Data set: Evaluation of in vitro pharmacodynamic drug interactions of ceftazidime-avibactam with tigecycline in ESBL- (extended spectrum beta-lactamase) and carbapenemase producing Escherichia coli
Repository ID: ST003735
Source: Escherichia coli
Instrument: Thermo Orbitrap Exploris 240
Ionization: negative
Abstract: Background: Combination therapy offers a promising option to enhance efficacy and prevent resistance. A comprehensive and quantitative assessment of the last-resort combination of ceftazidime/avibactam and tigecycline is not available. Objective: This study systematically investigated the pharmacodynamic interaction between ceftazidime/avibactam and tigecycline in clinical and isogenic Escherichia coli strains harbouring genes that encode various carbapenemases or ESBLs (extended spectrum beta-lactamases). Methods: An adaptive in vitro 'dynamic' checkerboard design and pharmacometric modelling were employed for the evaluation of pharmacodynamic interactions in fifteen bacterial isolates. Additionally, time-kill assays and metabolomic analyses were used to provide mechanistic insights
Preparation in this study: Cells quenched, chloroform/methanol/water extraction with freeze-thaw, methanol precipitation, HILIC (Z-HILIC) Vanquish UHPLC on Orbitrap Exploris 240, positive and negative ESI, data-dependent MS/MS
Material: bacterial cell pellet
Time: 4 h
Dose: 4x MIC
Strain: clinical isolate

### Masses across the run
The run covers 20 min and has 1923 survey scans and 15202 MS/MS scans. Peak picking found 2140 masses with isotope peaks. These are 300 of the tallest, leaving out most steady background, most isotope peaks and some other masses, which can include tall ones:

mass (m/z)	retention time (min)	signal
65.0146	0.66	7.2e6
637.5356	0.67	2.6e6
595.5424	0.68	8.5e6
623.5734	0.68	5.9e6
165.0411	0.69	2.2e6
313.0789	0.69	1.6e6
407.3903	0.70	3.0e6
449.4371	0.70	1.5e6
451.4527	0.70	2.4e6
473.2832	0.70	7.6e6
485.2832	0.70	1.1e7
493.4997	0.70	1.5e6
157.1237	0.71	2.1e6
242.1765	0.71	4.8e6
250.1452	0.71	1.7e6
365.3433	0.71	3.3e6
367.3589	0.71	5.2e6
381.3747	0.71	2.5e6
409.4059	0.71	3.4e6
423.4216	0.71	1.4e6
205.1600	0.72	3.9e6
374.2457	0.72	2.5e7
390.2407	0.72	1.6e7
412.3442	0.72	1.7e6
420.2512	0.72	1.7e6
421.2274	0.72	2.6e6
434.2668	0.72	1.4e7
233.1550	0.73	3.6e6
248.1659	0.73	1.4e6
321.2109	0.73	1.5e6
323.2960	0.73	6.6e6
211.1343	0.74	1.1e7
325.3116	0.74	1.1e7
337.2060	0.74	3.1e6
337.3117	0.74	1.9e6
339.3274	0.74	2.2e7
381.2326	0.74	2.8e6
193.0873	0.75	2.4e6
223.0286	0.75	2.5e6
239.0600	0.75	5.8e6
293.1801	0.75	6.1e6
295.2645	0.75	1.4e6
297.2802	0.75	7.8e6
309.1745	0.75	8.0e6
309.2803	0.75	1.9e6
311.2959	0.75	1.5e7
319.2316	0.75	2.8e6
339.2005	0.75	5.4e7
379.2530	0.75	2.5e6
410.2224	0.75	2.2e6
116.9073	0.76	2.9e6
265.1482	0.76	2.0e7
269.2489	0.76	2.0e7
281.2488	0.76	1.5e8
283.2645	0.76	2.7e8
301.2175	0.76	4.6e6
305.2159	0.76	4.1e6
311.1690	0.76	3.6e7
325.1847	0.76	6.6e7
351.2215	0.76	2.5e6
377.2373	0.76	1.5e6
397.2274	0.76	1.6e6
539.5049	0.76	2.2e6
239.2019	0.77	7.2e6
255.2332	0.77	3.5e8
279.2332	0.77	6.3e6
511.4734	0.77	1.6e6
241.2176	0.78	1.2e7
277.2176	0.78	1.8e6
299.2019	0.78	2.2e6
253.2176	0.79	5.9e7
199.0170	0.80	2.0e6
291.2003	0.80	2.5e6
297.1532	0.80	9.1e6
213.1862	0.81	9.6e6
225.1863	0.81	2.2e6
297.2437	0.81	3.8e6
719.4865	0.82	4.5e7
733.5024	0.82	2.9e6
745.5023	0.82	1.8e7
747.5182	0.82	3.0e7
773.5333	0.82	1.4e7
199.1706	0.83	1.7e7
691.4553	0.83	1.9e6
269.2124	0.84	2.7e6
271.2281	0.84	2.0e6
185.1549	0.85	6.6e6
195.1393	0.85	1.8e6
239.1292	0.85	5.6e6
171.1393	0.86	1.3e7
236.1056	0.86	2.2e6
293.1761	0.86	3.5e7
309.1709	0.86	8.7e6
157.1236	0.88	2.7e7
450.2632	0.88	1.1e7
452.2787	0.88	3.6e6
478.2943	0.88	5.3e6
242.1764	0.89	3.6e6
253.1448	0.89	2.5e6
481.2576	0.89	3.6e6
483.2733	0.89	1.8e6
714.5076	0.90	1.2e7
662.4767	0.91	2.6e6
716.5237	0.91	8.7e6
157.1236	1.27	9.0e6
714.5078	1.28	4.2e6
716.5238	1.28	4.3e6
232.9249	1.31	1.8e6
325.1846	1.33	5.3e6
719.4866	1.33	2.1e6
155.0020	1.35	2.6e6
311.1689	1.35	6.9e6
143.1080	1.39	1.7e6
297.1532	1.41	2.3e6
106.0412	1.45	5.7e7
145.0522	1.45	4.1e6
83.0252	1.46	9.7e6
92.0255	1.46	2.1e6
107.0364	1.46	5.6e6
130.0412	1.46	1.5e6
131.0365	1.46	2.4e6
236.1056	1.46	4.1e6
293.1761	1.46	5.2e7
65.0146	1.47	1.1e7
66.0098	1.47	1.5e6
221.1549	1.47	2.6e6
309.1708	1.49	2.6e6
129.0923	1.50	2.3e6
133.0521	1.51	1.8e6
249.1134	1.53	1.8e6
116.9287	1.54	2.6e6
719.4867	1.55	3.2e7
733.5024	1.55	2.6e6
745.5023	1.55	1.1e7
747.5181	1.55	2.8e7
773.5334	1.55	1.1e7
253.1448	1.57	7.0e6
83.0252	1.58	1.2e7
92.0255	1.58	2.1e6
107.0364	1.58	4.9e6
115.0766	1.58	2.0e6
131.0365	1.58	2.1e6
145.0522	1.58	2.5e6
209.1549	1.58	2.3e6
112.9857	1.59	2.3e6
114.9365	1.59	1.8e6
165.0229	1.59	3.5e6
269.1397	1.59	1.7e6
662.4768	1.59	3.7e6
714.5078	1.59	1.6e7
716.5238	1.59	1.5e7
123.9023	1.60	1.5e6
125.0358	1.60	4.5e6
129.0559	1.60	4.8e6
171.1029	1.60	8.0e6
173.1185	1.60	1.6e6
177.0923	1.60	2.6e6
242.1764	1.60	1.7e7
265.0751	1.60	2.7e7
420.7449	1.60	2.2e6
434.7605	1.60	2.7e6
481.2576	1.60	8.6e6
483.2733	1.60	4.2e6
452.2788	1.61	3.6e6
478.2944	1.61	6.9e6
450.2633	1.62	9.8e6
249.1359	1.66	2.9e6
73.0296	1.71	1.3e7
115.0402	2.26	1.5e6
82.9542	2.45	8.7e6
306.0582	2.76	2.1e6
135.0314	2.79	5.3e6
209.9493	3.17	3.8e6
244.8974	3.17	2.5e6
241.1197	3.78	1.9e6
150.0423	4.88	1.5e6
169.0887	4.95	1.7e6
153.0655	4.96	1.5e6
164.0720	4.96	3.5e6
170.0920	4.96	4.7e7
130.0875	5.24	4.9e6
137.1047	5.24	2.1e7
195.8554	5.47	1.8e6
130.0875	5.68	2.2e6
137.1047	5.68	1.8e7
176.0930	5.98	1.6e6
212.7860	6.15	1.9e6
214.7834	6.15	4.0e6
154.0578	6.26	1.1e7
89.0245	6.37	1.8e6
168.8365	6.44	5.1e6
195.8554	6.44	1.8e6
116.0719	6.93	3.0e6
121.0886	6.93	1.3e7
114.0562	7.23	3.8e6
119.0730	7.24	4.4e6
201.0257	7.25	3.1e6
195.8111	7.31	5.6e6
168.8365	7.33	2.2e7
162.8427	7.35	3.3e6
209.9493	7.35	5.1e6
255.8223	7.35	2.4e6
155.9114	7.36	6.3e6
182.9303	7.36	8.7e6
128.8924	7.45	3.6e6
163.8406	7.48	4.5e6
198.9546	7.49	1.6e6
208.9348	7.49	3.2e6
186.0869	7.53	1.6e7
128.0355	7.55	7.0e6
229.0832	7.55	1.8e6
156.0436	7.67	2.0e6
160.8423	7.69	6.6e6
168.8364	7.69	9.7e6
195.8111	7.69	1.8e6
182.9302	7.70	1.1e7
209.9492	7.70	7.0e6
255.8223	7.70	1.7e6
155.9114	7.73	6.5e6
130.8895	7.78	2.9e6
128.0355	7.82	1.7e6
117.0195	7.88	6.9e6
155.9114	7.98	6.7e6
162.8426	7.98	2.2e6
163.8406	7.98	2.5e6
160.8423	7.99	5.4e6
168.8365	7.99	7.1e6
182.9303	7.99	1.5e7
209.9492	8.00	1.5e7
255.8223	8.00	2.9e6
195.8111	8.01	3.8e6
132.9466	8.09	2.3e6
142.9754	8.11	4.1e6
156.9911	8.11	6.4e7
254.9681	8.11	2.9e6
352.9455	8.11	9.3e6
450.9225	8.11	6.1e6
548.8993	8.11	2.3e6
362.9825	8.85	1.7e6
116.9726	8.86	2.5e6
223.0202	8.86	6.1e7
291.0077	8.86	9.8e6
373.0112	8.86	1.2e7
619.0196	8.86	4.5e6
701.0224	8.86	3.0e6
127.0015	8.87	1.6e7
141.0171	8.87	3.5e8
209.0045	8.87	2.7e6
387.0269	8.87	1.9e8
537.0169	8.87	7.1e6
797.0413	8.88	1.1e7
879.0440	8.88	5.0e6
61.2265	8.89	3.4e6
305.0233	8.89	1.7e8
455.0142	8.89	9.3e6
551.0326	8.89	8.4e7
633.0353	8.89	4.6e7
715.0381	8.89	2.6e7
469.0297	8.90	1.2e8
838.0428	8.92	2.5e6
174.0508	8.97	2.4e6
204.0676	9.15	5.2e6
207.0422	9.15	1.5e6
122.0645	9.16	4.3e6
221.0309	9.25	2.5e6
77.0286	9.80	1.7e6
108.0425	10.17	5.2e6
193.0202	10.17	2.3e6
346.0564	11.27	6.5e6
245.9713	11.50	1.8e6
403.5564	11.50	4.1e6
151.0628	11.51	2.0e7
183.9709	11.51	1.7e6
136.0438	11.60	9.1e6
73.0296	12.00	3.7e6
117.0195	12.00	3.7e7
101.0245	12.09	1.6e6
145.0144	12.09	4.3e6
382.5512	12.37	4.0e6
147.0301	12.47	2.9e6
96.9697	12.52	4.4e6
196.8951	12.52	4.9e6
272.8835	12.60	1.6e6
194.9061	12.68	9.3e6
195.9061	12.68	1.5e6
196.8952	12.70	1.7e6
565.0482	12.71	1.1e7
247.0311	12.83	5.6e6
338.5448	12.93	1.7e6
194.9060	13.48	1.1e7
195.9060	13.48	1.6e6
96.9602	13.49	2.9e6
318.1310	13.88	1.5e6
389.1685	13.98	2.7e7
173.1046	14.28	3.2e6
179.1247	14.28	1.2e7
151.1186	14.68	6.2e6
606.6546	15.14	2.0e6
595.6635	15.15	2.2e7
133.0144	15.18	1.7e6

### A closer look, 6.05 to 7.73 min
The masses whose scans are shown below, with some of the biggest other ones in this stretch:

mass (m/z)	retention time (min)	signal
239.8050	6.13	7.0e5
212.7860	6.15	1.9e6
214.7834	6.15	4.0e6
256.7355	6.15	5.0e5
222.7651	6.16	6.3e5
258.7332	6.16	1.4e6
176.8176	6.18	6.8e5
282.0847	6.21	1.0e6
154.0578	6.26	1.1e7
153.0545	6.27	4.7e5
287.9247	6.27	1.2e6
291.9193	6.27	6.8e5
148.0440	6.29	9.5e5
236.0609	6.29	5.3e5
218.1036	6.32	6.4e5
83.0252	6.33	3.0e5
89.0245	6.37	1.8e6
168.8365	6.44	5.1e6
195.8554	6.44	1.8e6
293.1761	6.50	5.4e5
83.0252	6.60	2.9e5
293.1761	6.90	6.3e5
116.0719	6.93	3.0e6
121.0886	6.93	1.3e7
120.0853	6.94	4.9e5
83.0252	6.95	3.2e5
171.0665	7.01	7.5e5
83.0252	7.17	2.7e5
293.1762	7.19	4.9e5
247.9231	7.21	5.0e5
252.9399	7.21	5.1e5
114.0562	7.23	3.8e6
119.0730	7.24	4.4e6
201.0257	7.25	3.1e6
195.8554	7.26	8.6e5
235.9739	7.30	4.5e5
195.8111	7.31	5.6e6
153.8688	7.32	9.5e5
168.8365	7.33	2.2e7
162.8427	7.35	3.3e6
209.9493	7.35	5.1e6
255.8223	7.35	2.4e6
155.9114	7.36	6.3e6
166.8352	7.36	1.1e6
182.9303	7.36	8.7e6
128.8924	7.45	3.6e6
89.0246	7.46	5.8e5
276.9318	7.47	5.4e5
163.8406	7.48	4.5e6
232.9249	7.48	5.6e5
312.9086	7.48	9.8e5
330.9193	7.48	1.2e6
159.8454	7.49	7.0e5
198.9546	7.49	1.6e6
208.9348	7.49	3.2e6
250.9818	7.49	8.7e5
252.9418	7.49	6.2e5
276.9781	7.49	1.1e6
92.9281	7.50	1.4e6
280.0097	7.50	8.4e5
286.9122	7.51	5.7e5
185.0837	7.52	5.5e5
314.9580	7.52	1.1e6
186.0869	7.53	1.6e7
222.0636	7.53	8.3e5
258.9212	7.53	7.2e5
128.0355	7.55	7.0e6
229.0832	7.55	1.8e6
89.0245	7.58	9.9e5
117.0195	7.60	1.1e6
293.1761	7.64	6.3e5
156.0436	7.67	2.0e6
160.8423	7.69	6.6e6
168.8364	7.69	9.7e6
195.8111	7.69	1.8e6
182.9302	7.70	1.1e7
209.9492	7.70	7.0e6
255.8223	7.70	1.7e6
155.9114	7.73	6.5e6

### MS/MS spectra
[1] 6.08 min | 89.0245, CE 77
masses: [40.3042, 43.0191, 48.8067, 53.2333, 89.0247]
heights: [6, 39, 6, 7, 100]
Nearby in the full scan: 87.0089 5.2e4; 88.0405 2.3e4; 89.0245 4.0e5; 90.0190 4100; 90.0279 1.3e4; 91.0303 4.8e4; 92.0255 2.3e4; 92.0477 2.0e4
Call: The ion is C3H5O3-. This scan alone may not settle the call. (p = 0.98).
Assigned peaks:
43.0191 C2H3O- (CH2O2 lost)
89.0247 precursor

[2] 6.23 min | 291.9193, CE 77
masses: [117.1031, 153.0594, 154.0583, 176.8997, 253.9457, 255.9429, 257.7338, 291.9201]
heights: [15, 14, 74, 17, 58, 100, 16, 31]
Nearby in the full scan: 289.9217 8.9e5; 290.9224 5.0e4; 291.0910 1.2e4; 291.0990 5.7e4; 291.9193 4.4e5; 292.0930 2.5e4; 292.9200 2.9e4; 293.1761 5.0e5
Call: Precursor loses HCl to 255.9429. No confident formula. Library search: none.

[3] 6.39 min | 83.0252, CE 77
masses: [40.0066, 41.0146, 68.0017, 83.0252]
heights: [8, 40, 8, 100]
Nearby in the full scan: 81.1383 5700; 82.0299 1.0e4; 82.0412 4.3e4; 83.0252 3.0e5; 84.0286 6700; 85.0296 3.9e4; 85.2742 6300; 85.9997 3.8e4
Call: Likely formula C3H4N2O ([M-H]-, ion C3H3N2O-). (p = 0.99).
Assigned peaks:
68.0017 C2N2O-•
83.0252 precursor
Candidates for C3H4N2O [M-H]-, with the chance of each:
N-cyanoacetamide, CC(=O)NC#N, p=0.43
not listed, p=0.57

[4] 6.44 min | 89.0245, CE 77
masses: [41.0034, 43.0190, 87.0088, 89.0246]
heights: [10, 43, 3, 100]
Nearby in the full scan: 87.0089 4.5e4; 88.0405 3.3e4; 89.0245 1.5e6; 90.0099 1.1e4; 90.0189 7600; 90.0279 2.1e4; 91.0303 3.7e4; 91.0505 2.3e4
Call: The ion is C3H5O3-. (p = 1.00).
Assigned peaks:
41.0034 C2HO- (CH4O2 lost)
43.0190 C2H3O- (CH2O2 lost)
89.0246 precursor

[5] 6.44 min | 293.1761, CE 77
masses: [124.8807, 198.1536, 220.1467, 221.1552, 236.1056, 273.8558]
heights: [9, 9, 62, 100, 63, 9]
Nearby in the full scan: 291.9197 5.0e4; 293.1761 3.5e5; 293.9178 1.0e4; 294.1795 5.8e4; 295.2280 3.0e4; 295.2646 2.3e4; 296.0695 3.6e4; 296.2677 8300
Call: Best formula C15H22O2 as [M+CH3COO]-; not identified further.
Assigned peaks:
220.1467 C14H20O2-•
221.1552 C14H21O2- (C3H4O2 lost)
236.1056 C13H16O4-•

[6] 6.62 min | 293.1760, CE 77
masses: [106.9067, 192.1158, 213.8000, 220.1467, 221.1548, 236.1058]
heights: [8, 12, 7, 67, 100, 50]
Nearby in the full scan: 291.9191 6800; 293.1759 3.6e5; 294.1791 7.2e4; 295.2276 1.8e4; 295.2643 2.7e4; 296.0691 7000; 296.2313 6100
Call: The ion is best explained as C17H25O4-.
Assigned peaks:
192.1158 C12H16O2-•
220.1467 C14H20O2-•
221.1548 C14H21O2- (C3H4O2 lost)
236.1058 C13H16O4-•

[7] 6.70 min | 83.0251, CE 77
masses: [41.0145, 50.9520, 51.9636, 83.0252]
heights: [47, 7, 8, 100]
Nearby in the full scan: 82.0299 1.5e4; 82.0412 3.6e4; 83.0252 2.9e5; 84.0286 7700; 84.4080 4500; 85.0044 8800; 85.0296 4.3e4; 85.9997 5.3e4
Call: The ion is C3H3N2O-. (p = 1.00).
Candidates for C3H4N2O [M-H]-, with the chance of each:
1,3-Dihydroimidazol-2-one, O=c1[nH]cc[nH]1, p=0.28
Cyanoacetamide, N#CCC(N)=O, p=0.04
4H-1,3-oxazol-5-imine, N=C1CN=CO1, p=0.04
not listed, p=0.64

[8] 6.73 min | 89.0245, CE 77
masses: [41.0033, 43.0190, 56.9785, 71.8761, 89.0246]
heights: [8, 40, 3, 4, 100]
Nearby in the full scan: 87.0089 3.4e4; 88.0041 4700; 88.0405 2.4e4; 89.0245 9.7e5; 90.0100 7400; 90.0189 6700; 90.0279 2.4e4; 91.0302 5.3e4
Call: The ion is C3H5O3-. (p = 1.00).
Assigned peaks:
41.0033 C2HO- (CH4O2 lost)
43.0190 C2H3O- (CH2O2 lost)
89.0246 precursor

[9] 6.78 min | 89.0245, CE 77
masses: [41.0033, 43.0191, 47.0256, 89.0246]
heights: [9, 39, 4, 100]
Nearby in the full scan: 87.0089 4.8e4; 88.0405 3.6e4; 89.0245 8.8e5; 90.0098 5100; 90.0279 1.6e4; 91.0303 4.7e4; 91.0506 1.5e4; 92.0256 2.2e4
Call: The ion is C3H5O3-. (p = 1.00).
Assigned peaks:
41.0033 C2HO- (CH4O2 lost)
43.0191 C2H3O- (CH2O2 lost)
89.0246 precursor

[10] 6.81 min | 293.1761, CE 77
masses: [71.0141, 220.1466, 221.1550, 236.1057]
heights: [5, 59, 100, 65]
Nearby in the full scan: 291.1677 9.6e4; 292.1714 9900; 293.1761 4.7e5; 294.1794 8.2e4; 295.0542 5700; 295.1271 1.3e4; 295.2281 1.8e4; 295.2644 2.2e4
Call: Likely formula C17H26O4 ([M-H]-, ion C17H25O4-). (p = 0.98).
Assigned peaks:
71.0141 C3H3O2-
220.1466 C14H20O2-•
221.1550 C14H21O2- (C3H4O2 lost)
236.1057 C13H16O4-•
Candidates for C17H26O4 [M-H]-, with the chance of each:
CC(C)(C)C1=CC(O)(CCC(=O)O)C=C(C(C)(C)C)C1=O, p=0.37
CCOC(=O)C1=CC(O)(C(C)(C)C)C(=O)C(C(C)(C)C)=C1, p=0.04
(3,5-ditert-butyl-4-hydroxyphenyl) 3-hydroxypropanoate, CC(C)(C)c1cc(OC(=O)CCO)cc(C(C)(C)C)c1O, p=0.04
not listed, p=0.55

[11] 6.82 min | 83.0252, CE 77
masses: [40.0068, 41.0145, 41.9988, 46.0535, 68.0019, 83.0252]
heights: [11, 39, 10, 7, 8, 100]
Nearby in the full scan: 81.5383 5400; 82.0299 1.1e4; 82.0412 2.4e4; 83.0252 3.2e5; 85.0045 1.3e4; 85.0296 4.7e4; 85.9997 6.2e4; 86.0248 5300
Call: Likely formula C3H4N2O ([M-H]-, ion C3H3N2O-). (p = 0.96).
Assigned peaks:
41.9988 CNO- (C2H3N lost)
68.0019 C2N2O-•
83.0252 precursor
Candidates for C3H4N2O [M-H]-, with the chance of each:
N-cyanoacetamide, CC(=O)NC#N, p=0.43
not listed, p=0.57

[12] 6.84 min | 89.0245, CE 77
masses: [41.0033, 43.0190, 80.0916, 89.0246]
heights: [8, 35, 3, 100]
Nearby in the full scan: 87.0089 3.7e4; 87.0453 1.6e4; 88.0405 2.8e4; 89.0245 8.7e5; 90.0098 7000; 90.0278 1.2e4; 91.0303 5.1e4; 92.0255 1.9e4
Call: The ion is C3H5O3-. (p = 1.00).
Assigned peaks:
41.0033 C2HO- (CH4O2 lost)
43.0190 C2H3O- (CH2O2 lost)
89.0246 precursor

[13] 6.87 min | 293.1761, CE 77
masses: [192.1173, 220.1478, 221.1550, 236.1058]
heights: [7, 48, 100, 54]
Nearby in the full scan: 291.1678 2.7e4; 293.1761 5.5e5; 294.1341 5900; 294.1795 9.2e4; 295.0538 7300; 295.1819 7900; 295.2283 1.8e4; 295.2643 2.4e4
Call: Likely formula C17H26O4 ([M-H]-, ion C17H25O4-). (p = 0.97).
Assigned peaks:
220.1478 C14H20O2-•
221.1550 C14H21O2- (C3H4O2 lost)
236.1058 C13H16O4-•
Candidates for C17H26O4 [M-H]-, with the chance of each:
CC(C)(C)C1=CC(O)(CCC(=O)O)C=C(C(C)(C)C)C1=O, p=0.36
CCOC(=O)C1=CC(O)(C(C)(C)C)C(=O)C(C(C)(C)C)=C1, p=0.04
(3,5-ditert-butyl-4-hydroxyphenyl) 3-hydroxypropanoate, CC(C)(C)c1cc(OC(=O)CCO)cc(C(C)(C)C)c1O, p=0.04
not listed, p=0.56

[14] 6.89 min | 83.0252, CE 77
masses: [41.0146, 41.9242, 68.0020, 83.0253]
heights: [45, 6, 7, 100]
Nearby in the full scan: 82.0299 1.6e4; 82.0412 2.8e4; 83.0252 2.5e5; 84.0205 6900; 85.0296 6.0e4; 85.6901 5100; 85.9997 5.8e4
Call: Likely formula C3H4N2O ([M-H]-, ion C3H3N2O-). (p = 0.98).
Assigned peaks:
68.0020 C2N2O-•
83.0253 precursor
Candidates for C3H4N2O [M-H]-, with the chance of each:
N-cyanoacetamide, CC(=O)NC#N, p=0.14
not listed, p=0.86

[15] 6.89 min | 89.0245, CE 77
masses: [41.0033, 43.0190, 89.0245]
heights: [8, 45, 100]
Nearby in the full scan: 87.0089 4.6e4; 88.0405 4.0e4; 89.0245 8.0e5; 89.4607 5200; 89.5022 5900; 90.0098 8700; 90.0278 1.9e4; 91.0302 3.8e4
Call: The ion is C3H5O3-. (p = 1.00).
Assigned peaks:
41.0033 C2HO- (CH4O2 lost)
43.0190 C2H3O- (CH2O2 lost)
89.0245 precursor

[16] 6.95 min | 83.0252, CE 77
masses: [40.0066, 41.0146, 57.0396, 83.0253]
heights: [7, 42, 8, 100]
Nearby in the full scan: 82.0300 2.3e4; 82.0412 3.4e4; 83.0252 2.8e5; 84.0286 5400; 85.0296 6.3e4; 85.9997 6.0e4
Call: The ion is C3H3N2O-. (p = 1.00).
Candidates for C3H4N2O [M-H]-, with the chance of each:
1,3-Dihydroimidazol-2-one, O=c1[nH]cc[nH]1, p=0.28
Cyanoacetamide, N#CCC(N)=O, p=0.05
4H-1,3-oxazol-5-imine, N=C1CN=CO1, p=0.05
not listed, p=0.62

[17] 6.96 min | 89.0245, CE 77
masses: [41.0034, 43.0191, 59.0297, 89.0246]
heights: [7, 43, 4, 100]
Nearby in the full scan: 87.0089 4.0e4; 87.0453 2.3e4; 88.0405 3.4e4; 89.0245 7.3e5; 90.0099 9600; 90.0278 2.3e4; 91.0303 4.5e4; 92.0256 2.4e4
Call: The ion is C3H5O3-. (p = 1.00).
Assigned peaks:
41.0034 C2HO- (CH4O2 lost)
43.0191 C2H3O- (CH2O2 lost)
89.0246 precursor

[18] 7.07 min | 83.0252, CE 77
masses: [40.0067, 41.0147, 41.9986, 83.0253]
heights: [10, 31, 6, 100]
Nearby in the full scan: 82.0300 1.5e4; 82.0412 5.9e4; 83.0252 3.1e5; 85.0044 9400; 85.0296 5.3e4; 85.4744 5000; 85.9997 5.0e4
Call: Likely formula C3H4N2O ([M-H]-, ion C3H3N2O-). (p = 0.98).
Assigned peaks:
41.9986 CNO- (C2H3N lost)
83.0253 precursor
Candidates for C3H4N2O [M-H]-, with the chance of each:
N-cyanoacetamide, CC(=O)NC#N, p=0.20
not listed, p=0.80

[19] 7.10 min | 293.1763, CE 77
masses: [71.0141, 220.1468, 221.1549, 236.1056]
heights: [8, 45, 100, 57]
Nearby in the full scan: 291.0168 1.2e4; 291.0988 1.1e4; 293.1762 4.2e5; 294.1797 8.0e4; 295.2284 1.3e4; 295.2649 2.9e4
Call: Likely formula C17H26O4 ([M-H]-, ion C17H25O4-). (p = 0.98).
Assigned peaks:
71.0141 C3H3O2-
220.1468 C14H20O2-•
221.1549 C14H21O2- (C3H4O2 lost)
236.1056 C13H16O4-•
Candidates for C17H26O4 [M-H]-, with the chance of each:
CC(C)(C)C1=CC(O)(CCC(=O)O)C=C(C(C)(C)C)C1=O, p=0.37
CCOC(=O)C1=CC(O)(C(C)(C)C)C(=O)C(C(C)(C)C)=C1, p=0.04
(3,5-ditert-butyl-4-hydroxyphenyl) 3-hydroxypropanoate, CC(C)(C)c1cc(OC(=O)CCO)cc(C(C)(C)C)c1O, p=0.04
not listed, p=0.55

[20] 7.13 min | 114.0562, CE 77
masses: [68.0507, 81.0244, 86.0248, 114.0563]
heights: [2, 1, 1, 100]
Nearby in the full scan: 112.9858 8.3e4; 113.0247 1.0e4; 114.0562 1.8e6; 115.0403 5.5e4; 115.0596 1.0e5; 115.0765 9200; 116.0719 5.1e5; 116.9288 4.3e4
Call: The ion is C5H8NO2-. (p = 1.00).
Assigned peaks:
68.0507 C4H6N- (CH2O2 lost)
86.0248 C3H4NO2- (C2H4 lost)
114.0563 precursor

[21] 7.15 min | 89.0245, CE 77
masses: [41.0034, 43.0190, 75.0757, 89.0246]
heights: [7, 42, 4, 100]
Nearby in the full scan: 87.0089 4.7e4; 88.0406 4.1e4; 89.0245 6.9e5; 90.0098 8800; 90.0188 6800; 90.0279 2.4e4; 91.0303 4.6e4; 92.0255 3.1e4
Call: The ion is C3H5O3-. (p = 1.00).
Assigned peaks:
41.0034 C2HO- (CH4O2 lost)
43.0190 C2H3O- (CH2O2 lost)
89.0246 precursor

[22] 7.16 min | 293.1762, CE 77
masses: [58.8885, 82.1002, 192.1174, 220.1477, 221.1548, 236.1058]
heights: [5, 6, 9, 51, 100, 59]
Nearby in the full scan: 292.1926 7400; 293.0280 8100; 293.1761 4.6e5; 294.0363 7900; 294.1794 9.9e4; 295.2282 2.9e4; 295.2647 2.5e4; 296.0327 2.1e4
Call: Level 4: C17H25O4-.
Assigned peaks:
220.1477 C14H20O2-•
221.1548 C14H21O2- (C3H4O2 lost)
236.1058 C13H16O4-•

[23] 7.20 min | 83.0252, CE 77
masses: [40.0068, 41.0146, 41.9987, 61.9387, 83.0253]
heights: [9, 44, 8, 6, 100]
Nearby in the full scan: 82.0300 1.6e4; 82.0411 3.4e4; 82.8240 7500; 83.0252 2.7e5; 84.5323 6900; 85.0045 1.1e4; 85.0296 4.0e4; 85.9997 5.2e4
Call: Likely formula C3H4N2O ([M-H]-, ion C3H3N2O-). (p = 0.98).
Assigned peaks:
41.9987 CNO- (C2H3N lost)
83.0253 precursor
Candidates for C3H4N2O [M-H]-, with the chance of each:
N-cyanoacetamide, CC(=O)NC#N, p=0.20
not listed, p=0.80

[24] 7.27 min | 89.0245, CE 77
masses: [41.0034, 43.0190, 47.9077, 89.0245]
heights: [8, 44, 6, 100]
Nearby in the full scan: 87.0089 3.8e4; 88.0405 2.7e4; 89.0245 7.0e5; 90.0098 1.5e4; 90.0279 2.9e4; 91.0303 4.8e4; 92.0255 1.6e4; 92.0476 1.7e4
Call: The ion is C3H5O3-. (p = 1.00).
Assigned peaks:
41.0034 C2HO- (CH4O2 lost)
43.0190 C2H3O- (CH2O2 lost)
89.0245 precursor

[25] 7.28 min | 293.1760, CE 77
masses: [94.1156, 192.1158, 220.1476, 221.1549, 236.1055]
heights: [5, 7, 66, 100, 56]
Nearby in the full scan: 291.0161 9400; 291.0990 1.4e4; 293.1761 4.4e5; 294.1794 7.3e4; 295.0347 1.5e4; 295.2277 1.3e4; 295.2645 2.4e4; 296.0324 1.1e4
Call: The ion is best explained as C17H25O4-.
Assigned peaks:
220.1476 C14H20O2-•
221.1549 C14H21O2- (C3H4O2 lost)
236.1055 C13H16O4-•

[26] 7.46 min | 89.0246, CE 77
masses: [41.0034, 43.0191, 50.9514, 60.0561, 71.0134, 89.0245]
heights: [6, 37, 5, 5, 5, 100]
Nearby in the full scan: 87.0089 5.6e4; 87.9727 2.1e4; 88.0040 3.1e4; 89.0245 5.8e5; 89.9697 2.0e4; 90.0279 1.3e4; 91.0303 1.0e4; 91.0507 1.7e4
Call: The ion is C3H5O3-. (p = 1.00).
Assigned peaks:
41.0034 C2HO- (CH4O2 lost)
43.0191 C2H3O- (CH2O2 lost)
71.0134 C3H3O2- (H2O lost)
89.0245 precursor

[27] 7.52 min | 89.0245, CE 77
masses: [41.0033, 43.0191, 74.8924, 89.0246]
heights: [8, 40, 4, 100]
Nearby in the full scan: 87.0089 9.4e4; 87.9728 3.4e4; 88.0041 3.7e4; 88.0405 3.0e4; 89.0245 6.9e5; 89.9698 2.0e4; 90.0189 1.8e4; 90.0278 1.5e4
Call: The ion is C3H5O3-. (p = 1.00).
Assigned peaks:
41.0033 C2HO- (CH4O2 lost)
43.0191 C2H3O- (CH2O2 lost)
89.0246 precursor

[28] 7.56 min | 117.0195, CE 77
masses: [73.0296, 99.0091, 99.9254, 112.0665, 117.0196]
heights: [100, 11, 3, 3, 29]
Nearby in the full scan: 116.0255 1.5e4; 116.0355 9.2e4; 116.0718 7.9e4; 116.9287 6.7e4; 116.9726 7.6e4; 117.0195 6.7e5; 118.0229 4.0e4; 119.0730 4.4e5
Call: Likely formula C4H6O4 ([M-H]-, ion C4H5O4-). (p = 0.96).
Assigned peaks:
73.0296 C3H5O2- (CO2 lost)
99.0091 C4H3O3- (H2O lost)
117.0196 precursor
Candidates for C4H6O4 [M-H]-, with the chance of each:
Succinic acid, O=C(O)CCC(=O)O, p=0.36
not listed, p=0.64

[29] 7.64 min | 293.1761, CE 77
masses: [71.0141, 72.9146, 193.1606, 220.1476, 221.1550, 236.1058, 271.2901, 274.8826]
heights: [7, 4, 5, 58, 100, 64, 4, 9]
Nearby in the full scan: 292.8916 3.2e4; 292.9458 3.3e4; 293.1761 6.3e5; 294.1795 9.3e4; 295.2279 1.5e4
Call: Precursor ion composition C17H25O4-; no structure assigned.
Assigned peaks:
71.0141 C3H3O2-
193.1606 C13H21O- (C4H4O3 lost)
220.1476 C14H20O2-•
221.1550 C14H21O2- (C3H4O2 lost)
236.1058 C13H16O4-•

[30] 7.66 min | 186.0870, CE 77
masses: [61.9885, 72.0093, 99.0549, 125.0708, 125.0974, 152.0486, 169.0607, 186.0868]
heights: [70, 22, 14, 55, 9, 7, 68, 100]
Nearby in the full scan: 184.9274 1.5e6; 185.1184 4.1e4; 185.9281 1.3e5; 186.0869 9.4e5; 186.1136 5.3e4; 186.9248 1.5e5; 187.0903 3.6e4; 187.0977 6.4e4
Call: Precursor loses NH3 to 169.0607. No confident formula. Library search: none.

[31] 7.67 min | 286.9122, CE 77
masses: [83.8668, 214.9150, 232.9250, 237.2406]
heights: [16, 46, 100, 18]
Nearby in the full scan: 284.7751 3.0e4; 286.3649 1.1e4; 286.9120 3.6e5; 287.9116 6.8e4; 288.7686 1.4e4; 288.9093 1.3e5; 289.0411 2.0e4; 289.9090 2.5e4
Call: Likely inorganic or metal-containing ion. (p = 0.65)

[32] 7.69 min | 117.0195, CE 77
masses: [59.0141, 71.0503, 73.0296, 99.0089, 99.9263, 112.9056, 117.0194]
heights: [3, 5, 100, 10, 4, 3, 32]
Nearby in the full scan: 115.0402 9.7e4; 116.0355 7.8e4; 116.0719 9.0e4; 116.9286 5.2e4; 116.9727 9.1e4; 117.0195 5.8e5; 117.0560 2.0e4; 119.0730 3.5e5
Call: [M-H]- of C4H6O4, probably Succinic acid, O=C(O)CCC(=O)O. (p = 0.78).
Assigned peaks:
73.0296 C3H5O2- (CO2 lost)
99.0089 C4H3O3- (H2O lost)
117.0194 precursor
Candidates for C4H6O4 [M-H]-, with the chance of each:
Succinic acid, O=C(O)CCC(=O)O, p=0.78
not listed, p=0.22

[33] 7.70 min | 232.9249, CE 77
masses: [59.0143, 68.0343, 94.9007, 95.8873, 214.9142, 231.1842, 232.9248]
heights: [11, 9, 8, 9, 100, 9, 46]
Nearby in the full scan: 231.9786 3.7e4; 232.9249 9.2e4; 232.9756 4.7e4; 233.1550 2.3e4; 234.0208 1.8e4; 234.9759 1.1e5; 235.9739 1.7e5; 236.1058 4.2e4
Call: Likely inorganic or metal-containing ion. (p = 0.65)

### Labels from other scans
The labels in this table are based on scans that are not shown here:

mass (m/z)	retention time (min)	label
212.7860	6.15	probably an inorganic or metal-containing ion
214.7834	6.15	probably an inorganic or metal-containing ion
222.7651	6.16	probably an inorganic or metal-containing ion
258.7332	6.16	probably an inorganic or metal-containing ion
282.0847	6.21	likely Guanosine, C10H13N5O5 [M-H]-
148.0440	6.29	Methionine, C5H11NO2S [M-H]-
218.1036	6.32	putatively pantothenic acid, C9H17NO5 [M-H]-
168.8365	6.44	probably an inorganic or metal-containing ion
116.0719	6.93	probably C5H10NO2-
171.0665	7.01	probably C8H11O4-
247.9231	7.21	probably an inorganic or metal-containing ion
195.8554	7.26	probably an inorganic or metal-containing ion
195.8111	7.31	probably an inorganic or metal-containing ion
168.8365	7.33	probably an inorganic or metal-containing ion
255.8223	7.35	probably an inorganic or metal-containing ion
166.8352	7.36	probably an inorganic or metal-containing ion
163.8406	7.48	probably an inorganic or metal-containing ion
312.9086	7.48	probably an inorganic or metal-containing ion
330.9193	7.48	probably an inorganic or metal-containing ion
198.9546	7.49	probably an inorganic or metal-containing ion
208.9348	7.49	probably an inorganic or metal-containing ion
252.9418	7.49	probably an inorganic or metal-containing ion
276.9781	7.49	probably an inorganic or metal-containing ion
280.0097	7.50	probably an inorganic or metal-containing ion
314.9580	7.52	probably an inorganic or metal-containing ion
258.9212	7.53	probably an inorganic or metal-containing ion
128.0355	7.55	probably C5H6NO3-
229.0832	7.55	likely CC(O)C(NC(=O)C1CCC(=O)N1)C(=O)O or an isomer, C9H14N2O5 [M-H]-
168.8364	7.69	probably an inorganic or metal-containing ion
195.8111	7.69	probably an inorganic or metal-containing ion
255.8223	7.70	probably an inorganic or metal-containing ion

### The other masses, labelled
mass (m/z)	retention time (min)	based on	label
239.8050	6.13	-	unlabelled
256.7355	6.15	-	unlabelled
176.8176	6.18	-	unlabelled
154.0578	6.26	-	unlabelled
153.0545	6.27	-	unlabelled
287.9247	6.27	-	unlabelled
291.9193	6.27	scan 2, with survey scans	probably an isotope peak of 289.9217
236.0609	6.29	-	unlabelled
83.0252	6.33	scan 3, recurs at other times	probably C3H4N2O [M-H]- (perhaps background, or a peak's tail)
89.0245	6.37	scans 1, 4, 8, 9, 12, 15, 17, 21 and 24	probably C3H5O3-
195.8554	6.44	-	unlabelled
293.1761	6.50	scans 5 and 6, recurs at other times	probably C15H22O2 [M+CH3COO]- (perhaps background, or a peak's tail)
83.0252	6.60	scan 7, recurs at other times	C3H3N2O- (perhaps background, or a peak's tail)
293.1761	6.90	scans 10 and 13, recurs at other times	probably C17H26O4 [M-H]- (perhaps background, or a peak's tail)
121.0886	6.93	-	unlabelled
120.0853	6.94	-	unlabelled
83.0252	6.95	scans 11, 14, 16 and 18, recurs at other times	probably C3H4N2O [M-H]- (perhaps background, or a peak's tail)
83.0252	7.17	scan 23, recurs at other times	probably C3H4N2O [M-H]- (perhaps background, or a peak's tail)
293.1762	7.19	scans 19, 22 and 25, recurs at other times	probably C17H26O4 [M-H]- (perhaps background, or a peak's tail)
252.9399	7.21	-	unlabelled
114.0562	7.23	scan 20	C5H8NO2-
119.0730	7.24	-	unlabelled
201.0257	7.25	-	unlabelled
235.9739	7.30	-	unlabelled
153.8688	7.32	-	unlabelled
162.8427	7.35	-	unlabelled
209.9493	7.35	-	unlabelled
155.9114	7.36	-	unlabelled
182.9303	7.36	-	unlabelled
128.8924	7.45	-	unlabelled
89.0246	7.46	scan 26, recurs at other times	C3H5O3- (perhaps background, or a peak's tail)
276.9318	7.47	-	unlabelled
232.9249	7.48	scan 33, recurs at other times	probably an inorganic or metal-containing ion (perhaps background, or a peak's tail)
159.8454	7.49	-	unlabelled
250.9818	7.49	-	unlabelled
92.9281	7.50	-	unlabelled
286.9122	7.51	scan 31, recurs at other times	probably an inorganic or metal-containing ion (perhaps background, or a peak's tail)
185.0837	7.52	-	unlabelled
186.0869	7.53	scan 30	unlabelled
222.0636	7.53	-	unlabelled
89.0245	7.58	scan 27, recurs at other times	C3H5O3- (perhaps background, or a peak's tail)
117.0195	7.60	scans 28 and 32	likely Succinic acid, C4H6O4 [M-H]-
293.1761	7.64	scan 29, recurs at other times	C17H25O4- (perhaps background, or a peak's tail)
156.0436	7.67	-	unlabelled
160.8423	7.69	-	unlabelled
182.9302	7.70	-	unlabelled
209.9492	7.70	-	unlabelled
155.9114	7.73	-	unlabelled